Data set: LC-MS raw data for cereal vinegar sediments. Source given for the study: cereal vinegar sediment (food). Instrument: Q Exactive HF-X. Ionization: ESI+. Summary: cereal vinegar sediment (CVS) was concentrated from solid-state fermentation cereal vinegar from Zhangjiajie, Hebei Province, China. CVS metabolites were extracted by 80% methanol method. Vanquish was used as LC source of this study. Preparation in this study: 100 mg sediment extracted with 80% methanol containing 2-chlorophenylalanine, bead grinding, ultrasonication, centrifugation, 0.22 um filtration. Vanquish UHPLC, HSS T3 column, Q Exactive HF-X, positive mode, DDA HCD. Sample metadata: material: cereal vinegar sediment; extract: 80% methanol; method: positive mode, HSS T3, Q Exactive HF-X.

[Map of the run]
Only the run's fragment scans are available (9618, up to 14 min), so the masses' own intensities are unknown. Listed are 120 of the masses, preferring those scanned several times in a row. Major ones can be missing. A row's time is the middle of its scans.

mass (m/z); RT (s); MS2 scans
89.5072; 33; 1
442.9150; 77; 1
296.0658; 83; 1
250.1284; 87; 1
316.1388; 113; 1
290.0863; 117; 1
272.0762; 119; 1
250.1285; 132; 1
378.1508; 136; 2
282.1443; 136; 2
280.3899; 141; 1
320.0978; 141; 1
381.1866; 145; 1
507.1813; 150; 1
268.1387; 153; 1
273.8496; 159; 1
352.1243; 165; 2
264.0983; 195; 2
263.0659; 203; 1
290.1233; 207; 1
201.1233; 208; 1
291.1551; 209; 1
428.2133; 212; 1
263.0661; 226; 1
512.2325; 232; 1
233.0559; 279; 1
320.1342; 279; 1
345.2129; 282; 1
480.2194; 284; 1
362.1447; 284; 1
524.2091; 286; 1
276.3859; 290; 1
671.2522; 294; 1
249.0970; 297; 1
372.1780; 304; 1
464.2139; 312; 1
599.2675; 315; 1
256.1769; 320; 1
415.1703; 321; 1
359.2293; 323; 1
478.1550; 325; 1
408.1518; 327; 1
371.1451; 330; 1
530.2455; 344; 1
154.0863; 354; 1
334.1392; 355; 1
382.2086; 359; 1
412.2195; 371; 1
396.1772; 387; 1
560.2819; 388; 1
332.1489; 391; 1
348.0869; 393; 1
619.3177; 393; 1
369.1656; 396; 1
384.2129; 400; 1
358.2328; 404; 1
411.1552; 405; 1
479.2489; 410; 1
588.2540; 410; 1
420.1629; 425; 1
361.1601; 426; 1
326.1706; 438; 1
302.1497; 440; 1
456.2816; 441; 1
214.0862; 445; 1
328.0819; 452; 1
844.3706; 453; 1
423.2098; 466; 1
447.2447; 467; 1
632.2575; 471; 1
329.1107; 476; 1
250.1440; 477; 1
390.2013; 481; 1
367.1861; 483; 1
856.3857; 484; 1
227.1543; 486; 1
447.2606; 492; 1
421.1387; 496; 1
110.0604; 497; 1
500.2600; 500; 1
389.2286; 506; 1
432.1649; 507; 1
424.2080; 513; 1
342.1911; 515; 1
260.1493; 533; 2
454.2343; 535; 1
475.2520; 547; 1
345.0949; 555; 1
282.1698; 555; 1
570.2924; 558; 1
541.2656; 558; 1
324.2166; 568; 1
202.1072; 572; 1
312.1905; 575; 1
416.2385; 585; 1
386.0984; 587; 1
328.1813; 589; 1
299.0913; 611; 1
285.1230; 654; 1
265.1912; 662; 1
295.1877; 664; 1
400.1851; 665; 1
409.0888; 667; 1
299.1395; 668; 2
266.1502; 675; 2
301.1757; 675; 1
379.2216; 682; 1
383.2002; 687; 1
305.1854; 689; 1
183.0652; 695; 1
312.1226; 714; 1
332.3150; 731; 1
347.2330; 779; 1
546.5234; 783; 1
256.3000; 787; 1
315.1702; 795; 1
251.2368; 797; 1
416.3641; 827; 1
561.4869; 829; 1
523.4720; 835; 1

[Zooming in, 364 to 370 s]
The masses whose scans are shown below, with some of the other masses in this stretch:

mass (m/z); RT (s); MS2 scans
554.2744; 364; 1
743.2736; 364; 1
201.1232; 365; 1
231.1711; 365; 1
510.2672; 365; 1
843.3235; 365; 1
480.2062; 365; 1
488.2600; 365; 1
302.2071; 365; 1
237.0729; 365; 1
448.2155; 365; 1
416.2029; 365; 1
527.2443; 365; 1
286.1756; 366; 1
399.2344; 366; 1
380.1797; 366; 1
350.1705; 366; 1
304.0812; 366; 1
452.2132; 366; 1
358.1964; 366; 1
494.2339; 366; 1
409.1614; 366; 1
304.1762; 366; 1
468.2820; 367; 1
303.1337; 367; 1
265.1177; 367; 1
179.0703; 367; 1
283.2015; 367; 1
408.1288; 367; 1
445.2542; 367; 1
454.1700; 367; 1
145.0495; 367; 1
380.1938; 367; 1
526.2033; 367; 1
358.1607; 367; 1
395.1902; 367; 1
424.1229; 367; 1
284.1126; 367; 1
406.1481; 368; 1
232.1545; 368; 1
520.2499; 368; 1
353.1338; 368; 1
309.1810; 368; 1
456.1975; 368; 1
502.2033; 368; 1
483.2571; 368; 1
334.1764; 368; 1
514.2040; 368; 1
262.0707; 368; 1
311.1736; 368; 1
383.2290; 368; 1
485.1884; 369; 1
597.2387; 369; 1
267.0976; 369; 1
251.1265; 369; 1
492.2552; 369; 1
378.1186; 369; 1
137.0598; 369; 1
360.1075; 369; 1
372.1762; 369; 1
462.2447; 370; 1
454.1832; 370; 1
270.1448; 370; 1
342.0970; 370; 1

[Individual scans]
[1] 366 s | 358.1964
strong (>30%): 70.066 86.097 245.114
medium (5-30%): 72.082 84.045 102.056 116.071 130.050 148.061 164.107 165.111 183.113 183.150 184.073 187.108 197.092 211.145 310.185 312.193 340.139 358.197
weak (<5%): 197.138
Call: [M+H]+ of C16H27N3O6; a weak lead is Ile-Pro-Glu, CCC(C)C(N)C(=O)N1CCCC1C(=O)NC(CCC(=O)O)C(=O)O or something close to it. (p = 0.50).
Assigned peaks:
  358.197 precursor
  312.193 C15H26N3O4+ loss of CH2O2
  245.114 C10H17N2O5+
  211.145 C11H19N2O2+
  197.092 C9H13N2O3+
  183.150 C10H19N2O+
  183.113 C9H15N2O2+
  164.107 C10H14NO+
  148.061 C5H10NO4+
  130.050 C5H8NO3+
  116.071 C5H10NO2+
  102.056 C4H8NO2+
  86.097 C5H12N+
  84.045 C4H6NO+
  72.082 C4H10N+
  70.066 C4H8N+

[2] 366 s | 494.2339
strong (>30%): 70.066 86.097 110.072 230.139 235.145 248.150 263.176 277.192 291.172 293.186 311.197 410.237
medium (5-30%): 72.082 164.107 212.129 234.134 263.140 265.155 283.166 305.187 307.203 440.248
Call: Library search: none. No formula scored well. Low-mass fragments fit 110.072 C5H8N3+, 86.097 C5H12N+, 72.082 C4H10N+, 70.066 C4H8N+.

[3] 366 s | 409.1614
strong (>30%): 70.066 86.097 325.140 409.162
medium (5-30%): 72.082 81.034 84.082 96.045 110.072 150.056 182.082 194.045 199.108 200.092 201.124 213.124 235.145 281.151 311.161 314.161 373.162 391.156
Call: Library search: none. Formula candidates: C19H25N2O8+ 0.46. Low-mass fragments fit 110.072 C5H8N3+, 96.045 C5H6NO+, 86.097 C5H12N+, 84.082 C5H10N+, 81.034 C5H5O+, 72.082 C4H10N+, 70.066 C4H8N+.

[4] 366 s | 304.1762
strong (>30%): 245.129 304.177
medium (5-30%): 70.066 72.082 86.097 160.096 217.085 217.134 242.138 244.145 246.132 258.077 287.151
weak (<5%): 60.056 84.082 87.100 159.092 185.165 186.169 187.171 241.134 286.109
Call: Best ion formula, uncertain: C15H22N5O2+. (p = 0.52).
Assigned peaks:
  304.177 precursor
  287.151 C15H19N4O2+ loss of NH3
  245.129 C14H17N2O2+ loss of CH5N3
  244.145 C14H18N3O+ loss of CH4N2O
  217.134 C13H17N2O+ loss of C2H5N3O
  217.085 C11H11N3O2+•
  86.097 C5H12N+
  72.082 C4H10N+
  70.066 C4H8N+

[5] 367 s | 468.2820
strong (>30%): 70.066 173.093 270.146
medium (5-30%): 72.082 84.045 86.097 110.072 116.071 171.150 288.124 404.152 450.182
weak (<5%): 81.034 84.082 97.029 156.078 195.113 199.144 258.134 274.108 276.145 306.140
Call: Likely formula C22H37N5O6 ([M+H]+, ion C22H38N5O6+). (p = 0.98).
Assigned peaks:
  270.146 C12H20N3O4+
  199.144 C10H19N2O2+
  195.113 C10H15N2O2+
  173.093 C7H13N2O3+
  171.150 C9H19N2O+
  116.071 C5H10NO2+
  110.072 C5H8N3+
  86.097 C5H12N+
  84.082 C5H10N+
  84.045 C4H6NO+
  72.082 C4H10N+
  70.066 C4H8N+

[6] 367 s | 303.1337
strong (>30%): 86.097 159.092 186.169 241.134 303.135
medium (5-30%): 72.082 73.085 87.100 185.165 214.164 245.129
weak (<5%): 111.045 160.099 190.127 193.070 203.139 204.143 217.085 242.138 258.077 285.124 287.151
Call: Best ion formula, uncertain: C16H19N2O4+. (p = 0.72).
Assigned peaks:
  303.135 precursor
  285.124 C16H17N2O3+ loss of H2O
  245.129 C14H17N2O2+ loss of C2H2O2
  241.134 C15H17N2O+ loss of CH2O3
  159.092 C10H11N2+
  111.045 C6H7O2+
  86.097 C5H12N+
  72.082 C4H10N+

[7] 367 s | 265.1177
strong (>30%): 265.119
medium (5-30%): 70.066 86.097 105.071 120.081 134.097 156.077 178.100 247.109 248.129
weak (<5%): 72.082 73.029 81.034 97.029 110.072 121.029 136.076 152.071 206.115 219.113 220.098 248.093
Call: Best ion formula, uncertain: C13H17N2O4+. (p = 0.54).
Assigned peaks:
  265.119 precursor
  248.093 C13H14NO4+ loss of NH3
  247.109 C13H15N2O3+ loss of H2O
  220.098 C12H14NO3+ loss of CH3NO
  219.113 C12H15N2O2+ loss of CH2O2
  178.100 C11H14O2+•
  152.071 C8H10NO2+
  136.076 C8H10NO+
  134.097 C9H12N+
  121.029 C7H5O2+
  120.081 C8H10N+
  105.071 C8H9+
  97.029 C5H5O2+
  86.097 C5H12N+
  81.034 C5H5O+
  73.029 C3H5O2+
  72.082 C4H10N+
  70.066 C4H8N+

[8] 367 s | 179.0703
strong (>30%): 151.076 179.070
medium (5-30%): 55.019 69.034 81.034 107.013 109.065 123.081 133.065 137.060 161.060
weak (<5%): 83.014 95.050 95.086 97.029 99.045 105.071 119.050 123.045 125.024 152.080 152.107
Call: Composition C10H11O3+; not identified further. (p = 0.99).
Assigned peaks:
  179.070 precursor
  161.060 C10H9O2+ loss of H2O
  151.076 C9H11O2+ loss of CO
  137.060 C8H9O2+ loss of C2H2O
  133.065 C9H9O+ loss of CH2O2
  123.081 C8H11O+ loss of C2O2
  109.065 C7H9O+ loss of C3H2O2
  97.029 C5H5O2+ loss of C5H6O
  81.034 C5H5O+ loss of C5H6O2
  69.034 C4H5O+
  55.019 C3H3O+

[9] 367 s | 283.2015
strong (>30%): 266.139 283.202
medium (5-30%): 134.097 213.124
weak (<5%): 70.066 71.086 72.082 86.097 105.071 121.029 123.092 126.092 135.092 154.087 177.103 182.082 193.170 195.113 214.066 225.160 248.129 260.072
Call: Best ion formula, uncertain: C15H27N2O3+. The call may need more than this one scan.

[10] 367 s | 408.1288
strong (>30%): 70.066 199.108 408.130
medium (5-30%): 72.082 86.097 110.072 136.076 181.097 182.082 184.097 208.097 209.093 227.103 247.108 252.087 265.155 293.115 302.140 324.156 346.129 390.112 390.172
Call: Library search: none. No formula scored well. Low-mass fragments fit 136.076 C8H10NO+, 110.072 C5H8N3+, 86.097 C5H12N+, 72.082 C4H10N+, 70.066 C4H8N+.

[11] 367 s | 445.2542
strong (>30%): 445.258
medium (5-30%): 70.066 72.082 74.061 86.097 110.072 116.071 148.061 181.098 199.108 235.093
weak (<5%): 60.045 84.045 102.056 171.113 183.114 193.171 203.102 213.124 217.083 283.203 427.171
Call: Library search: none. Formula candidates: C21H37N2O8+ 0.36. Precursor loses C6H10O5 to 283.203. Low-mass fragments fit 116.071 C5H10NO2+, 110.072 C5H8N3+, 102.056 C4H8NO2+, 86.097 C5H12N+, 84.045 C4H6NO+, 74.061 C3H8NO+, 72.082 C4H10N+, 70.066 C4H8N+, 60.045 C2H6NO+.

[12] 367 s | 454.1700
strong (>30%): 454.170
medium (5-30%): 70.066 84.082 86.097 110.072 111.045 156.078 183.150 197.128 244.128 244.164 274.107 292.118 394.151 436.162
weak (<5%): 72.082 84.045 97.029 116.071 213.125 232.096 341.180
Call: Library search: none. Formula candidates: C20H25N5NaO6+ 0.14. Precursor loses H2O to 436.162, C2H4O2 to 394.151, C6H10O5 to 292.118, C6H12O6 to 274.107. Low-mass fragments fit 156.078 C6H10N3O2+, 116.071 C5H10NO2+, 111.045 C6H7O2+, 110.072 C5H8N3+, 97.029 C5H5O2+, 86.097 C5H12N+, 84.082 C5H10N+, 84.045 C4H6NO+, 72.082 C4H10N+, 70.066 C4H8N+.

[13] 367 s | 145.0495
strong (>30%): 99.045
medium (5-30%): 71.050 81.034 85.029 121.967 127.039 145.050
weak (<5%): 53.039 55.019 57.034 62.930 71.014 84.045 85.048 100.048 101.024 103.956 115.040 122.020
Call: Composition C6H9O4+; not identified further. (p = 1.00).
Assigned peaks:
  145.050 precursor
  127.039 C6H7O3+ loss of H2O
  99.045 C5H7O2+ loss of CH2O2
  85.029 C4H5O2+ loss of C2H4O2
  81.034 C5H5O+ loss of CH2O2 + H2O
  71.050 C4H7O+ loss of C2H2O3

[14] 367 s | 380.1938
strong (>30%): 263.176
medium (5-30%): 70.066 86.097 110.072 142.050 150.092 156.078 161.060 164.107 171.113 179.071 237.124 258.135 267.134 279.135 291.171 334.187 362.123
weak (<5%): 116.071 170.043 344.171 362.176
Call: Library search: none. No formula scored well. Low-mass fragments fit 171.113 C8H15N2O2+, 156.078 C6H10N3O2+, 150.092 C9H12NO+, 142.050 C6H8NO3+, 110.072 C5H8N3+, 86.097 C5H12N+, 70.066 C4H8N+.

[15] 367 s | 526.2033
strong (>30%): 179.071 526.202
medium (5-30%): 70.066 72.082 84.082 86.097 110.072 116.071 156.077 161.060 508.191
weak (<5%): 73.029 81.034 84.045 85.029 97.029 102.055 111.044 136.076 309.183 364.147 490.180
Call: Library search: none. Formula candidates: C23H32N3O11+ 0.81. If right, neutral C23H31N3O11, [M+H]+. Assuming C23H32N3O11+: assigned product ions: 309.183 C16H25N2O4+, 179.071 C10H11O3+, 161.060 C10H9O2+, 156.077 C6H10N3O2+, 136.076 C8H10NO+, 116.071 C5H10NO2+, 111.044 C6H7O2+, 110.072 C5H8N3+, 102.055 C4H8NO2+, 97.029 C5H5O2+, 86.097 C5H12N+, 85.029 C4H5O2+, 84.082 C5H10N+, 84.045 C4H6NO+, 81.034 C5H5O+, 73.029 C3H5O2+, 72.082 C4H10N+, 70.066 C4H8N+.

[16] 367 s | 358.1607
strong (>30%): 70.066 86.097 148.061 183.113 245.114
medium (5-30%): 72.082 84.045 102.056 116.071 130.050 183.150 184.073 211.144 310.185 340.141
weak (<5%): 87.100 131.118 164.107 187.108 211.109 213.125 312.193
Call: Best ion formula, uncertain: C15H24N3O7+. The call may need more than this one scan. (p = 0.54).
Assigned peaks:
  245.114 C10H17N2O5+
  211.144 C11H19N2O2+
  187.108 C8H15N2O3+
  183.150 C10H19N2O+
  183.113 C9H15N2O2+
  148.061 C5H10NO4+
  131.118 C6H15N2O+
  130.050 C5H8NO3+
  116.071 C5H10NO2+
  102.056 C4H8NO2+
  86.097 C5H12N+
  84.045 C4H6NO+
  72.082 C4H10N+
  70.066 C4H8N+

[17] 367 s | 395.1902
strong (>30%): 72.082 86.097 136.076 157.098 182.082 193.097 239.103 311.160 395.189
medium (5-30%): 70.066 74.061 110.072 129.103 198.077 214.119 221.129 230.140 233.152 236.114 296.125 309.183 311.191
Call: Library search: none. No formula scored well. Low-mass fragments fit 157.098 C7H13N2O2+, 136.076 C8H10NO+, 129.103 C6H13N2O+, 110.072 C5H8N3+, 86.097 C5H12N+, 74.061 C3H8NO+, 72.082 C4H10N+, 70.066 C4H8N+.

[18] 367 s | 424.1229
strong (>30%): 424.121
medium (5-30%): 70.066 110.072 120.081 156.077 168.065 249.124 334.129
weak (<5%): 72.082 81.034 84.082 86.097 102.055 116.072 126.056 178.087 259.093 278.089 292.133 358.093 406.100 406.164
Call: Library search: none. Formula candidates: C13H23N5O9P+ 0.09. Low-mass fragments fit 156.077 C6H10N3O2+, 126.056 C6H8NO2+, 120.081 C8H10N+, 116.072 C5H10NO2+, 110.072 C5H8N3+, 102.055 C4H8NO2+, 86.097 C5H12N+, 84.082 C5H10N+, 81.034 C5H5O+, 72.082 C4H10N+, 70.066 C4H8N+.

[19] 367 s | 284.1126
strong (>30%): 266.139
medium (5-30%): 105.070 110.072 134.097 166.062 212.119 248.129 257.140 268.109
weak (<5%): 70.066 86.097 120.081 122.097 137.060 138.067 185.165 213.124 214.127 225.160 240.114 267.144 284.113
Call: Best ion formula, uncertain: C13H18NO6+. This ion alone may not settle the call. Some main peaks are unassigned, so the spectrum may be mixed.

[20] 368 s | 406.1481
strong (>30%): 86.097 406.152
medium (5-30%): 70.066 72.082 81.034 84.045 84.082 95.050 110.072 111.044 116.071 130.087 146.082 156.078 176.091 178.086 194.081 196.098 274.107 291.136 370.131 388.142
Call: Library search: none. No formula scored well. Precursor loses C5H8O4 to 274.107. Low-mass fragments fit 146.082 C6H12NO3+, 130.087 C6H12NO2+, 116.071 C5H10NO2+, 111.044 C6H7O2+, 110.072 C5H8N3+, 95.050 C6H7O+, 86.097 C5H12N+, 84.082 C5H10N+, 84.045 C4H6NO+, 81.034 C5H5O+, 72.082 C4H10N+, 70.066 C4H8N+.

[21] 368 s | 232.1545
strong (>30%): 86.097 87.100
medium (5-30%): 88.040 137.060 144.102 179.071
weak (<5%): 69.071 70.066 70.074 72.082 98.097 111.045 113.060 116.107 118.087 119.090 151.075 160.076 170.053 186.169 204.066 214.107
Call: Composition C11H22NO4+; not identified further. (p = 0.98).
Assigned peaks:
  144.102 C7H14NO2+ loss of C4H8O2
  137.060 C8H9O2+
  88.040 C3H6NO2+
  86.097 C5H12N+

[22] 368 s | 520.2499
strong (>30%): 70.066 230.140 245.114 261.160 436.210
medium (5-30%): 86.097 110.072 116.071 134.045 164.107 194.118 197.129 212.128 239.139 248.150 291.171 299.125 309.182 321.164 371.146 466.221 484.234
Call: Likely formula C22H37N3O11 ([M+H]+, ion C22H38N3O11+). (p = 0.83).
Assigned peaks:
  466.221 C22H32N3O8+ loss of 3 H2O
  436.210 C21H30N3O7+
  371.146 C16H23N2O8+
  309.182 C16H25N2O4+
  299.125 C13H19N2O6+
  261.160 C15H21N2O2+
  248.150 C11H22NO5+
  245.114 C10H17N2O5+
  230.140 C11H20NO4+
  212.128 C11H18NO3+
  197.129 C10H17N2O2+
  194.118 C11H16NO2+
  164.107 C10H14NO+
  134.045 C4H8NO4+
  116.071 C5H10NO2+
  110.072 C5H8N3+
  86.097 C5H12N+
  70.066 C4H8N+

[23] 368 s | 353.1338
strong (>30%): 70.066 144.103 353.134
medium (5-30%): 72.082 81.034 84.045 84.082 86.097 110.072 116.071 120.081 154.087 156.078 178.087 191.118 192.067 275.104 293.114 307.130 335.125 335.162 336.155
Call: Best ion formula, uncertain: C16H21N2O7+. A better scan would help confirm this. (p = 0.79).
Assigned peaks:
  353.134 precursor
  335.125 C16H19N2O6+ loss of H2O
  307.130 C15H19N2O5+ loss of CH2O2
  293.114 C14H17N2O5+ loss of C2H4O2
  275.104 C14H15N2O4+ loss of C2H6O3
  192.067 C10H10NO3+
  191.118 C11H15N2O+
  178.087 C10H12NO2+
  154.087 C8H12NO2+
  144.103 C7H14NO2+
  120.081 C8H10N+
  116.071 C5H10NO2+
  86.097 C5H12N+
  84.082 C5H10N+
  84.045 C4H6NO+
  81.034 C5H5O+
  72.082 C4H10N+
  70.066 C4H8N+

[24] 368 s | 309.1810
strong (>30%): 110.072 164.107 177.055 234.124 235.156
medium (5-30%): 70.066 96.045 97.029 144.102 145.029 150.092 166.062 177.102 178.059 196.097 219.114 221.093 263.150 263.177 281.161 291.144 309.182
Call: Likely formula C16H24N2O4 ([M+H]+, ion C16H25N2O4+). A better scan would help confirm this. (p = 0.72).
Assigned peaks:
  309.182 precursor
  263.177 C15H23N2O2+ loss of CH2O2
  221.093 C11H13N2O3+ loss of C5H12O
  219.114 C12H15N2O2+ loss of C4H10O2
  196.097 C10H14NO3+
  177.102 C10H13N2O+
  177.055 C10H9O3+
  164.107 C10H14NO+
  150.092 C9H12NO+
  145.029 C9H5O2+
  144.102 C7H14NO2+
  97.029 C5H5O2+
  96.045 C5H6NO+
  70.066 C4H8N+

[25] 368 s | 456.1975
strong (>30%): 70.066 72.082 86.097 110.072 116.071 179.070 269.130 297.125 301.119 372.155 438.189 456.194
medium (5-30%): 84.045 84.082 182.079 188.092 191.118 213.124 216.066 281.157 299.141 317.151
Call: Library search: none. No formula scored well. Precursor loses H2O to 438.189. Low-mass fragments fit 116.071 C5H10NO2+, 110.072 C5H8N3+, 86.097 C5H12N+, 84.082 C5H10N+, 84.045 C4H6NO+, 72.082 C4H10N+, 70.066 C4H8N+.

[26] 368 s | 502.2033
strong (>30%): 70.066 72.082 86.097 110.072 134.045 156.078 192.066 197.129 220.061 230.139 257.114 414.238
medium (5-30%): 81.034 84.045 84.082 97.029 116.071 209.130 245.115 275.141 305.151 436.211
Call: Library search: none. Formula candidates: C21H32N3O11+ 0.19. Low-mass fragments fit 156.078 C6H10N3O2+, 116.071 C5H10NO2+, 110.072 C5H8N3+, 97.029 C5H5O2+, 86.097 C5H12N+, 84.082 C5H10N+, 84.045 C4H6NO+, 81.034 C5H5O+, 72.082 C4H10N+, 70.066 C4H8N+.

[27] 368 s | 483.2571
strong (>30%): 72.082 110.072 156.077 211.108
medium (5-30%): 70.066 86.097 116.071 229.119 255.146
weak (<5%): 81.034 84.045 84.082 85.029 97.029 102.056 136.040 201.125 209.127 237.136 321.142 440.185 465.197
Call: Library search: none. No formula scored well. Low-mass fragments fit 156.077 C6H10N3O2+, 116.071 C5H10NO2+, 110.072 C5H8N3+, 86.097 C5H12N+, 72.082 C4H10N+, 70.066 C4H8N+.

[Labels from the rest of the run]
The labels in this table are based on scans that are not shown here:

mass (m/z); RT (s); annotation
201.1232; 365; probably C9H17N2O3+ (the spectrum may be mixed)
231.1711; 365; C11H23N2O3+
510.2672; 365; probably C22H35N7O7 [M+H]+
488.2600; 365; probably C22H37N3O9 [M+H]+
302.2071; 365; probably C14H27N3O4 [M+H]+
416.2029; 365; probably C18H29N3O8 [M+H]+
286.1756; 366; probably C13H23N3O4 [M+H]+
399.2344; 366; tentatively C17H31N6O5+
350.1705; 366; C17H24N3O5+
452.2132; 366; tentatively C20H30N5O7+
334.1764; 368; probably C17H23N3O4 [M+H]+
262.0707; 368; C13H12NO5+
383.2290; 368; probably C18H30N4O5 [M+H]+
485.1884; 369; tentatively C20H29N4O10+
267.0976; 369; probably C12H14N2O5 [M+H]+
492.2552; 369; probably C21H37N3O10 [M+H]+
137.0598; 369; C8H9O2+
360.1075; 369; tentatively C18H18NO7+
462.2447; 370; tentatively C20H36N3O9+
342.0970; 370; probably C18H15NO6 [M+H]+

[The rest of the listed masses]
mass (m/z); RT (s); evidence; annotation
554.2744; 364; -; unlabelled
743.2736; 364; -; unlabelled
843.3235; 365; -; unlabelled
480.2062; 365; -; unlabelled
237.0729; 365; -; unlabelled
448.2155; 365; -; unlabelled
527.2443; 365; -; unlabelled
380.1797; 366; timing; probably [M+Na]+ of the molecule that gives 358.1964 (tentatively Ile-Pro-Glu or an isomer)
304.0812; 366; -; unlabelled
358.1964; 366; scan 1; tentatively Ile-Pro-Glu or an isomer, C16H27N3O6 [M+H]+
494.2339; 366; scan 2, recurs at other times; unlabelled (perhaps background, or a peak's tail)
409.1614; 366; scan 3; unlabelled
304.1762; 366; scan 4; tentatively C15H22N5O2+
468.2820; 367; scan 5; probably C22H37N5O6 [M+H]+
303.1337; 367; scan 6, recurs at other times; tentatively C16H19N2O4+ (perhaps background, or a peak's tail)
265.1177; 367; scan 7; tentatively C13H17N2O4+
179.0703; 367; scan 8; C10H11O3+
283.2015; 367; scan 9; tentatively C15H27N2O3+
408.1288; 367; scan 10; unlabelled
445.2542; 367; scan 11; unlabelled
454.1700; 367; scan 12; unlabelled
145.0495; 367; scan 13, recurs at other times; C6H9O4+ (perhaps background, or a peak's tail)
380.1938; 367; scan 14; unlabelled
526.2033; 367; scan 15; unlabelled
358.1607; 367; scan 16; tentatively C15H24N3O7+
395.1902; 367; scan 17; unlabelled
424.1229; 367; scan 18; unlabelled
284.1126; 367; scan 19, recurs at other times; tentatively C13H18NO6+ (the spectrum may be mixed) (perhaps background, or a peak's tail)
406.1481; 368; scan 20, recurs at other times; unlabelled (perhaps background, or a peak's tail)
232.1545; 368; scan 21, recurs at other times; C11H22NO4+ (perhaps background, or a peak's tail)
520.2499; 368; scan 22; probably C22H37N3O11 [M+H]+
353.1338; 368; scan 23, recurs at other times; tentatively C16H21N2O7+ (perhaps background, or a peak's tail)
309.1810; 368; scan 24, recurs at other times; probably C16H24N2O4 [M+H]+ (perhaps background, or a peak's tail)
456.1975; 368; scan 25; unlabelled
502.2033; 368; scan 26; unlabelled
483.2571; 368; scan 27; unlabelled
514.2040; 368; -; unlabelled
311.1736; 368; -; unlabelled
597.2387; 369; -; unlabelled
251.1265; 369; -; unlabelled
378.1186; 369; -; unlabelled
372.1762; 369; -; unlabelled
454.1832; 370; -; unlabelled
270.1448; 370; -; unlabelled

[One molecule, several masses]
- At 366 s, 2 masses probably come from one molecule, tentatively Ile-Pro-Glu or an isomer (C16H27N3O6): 358.1964 [M+H]+ and 380.1797 [M+Na]+.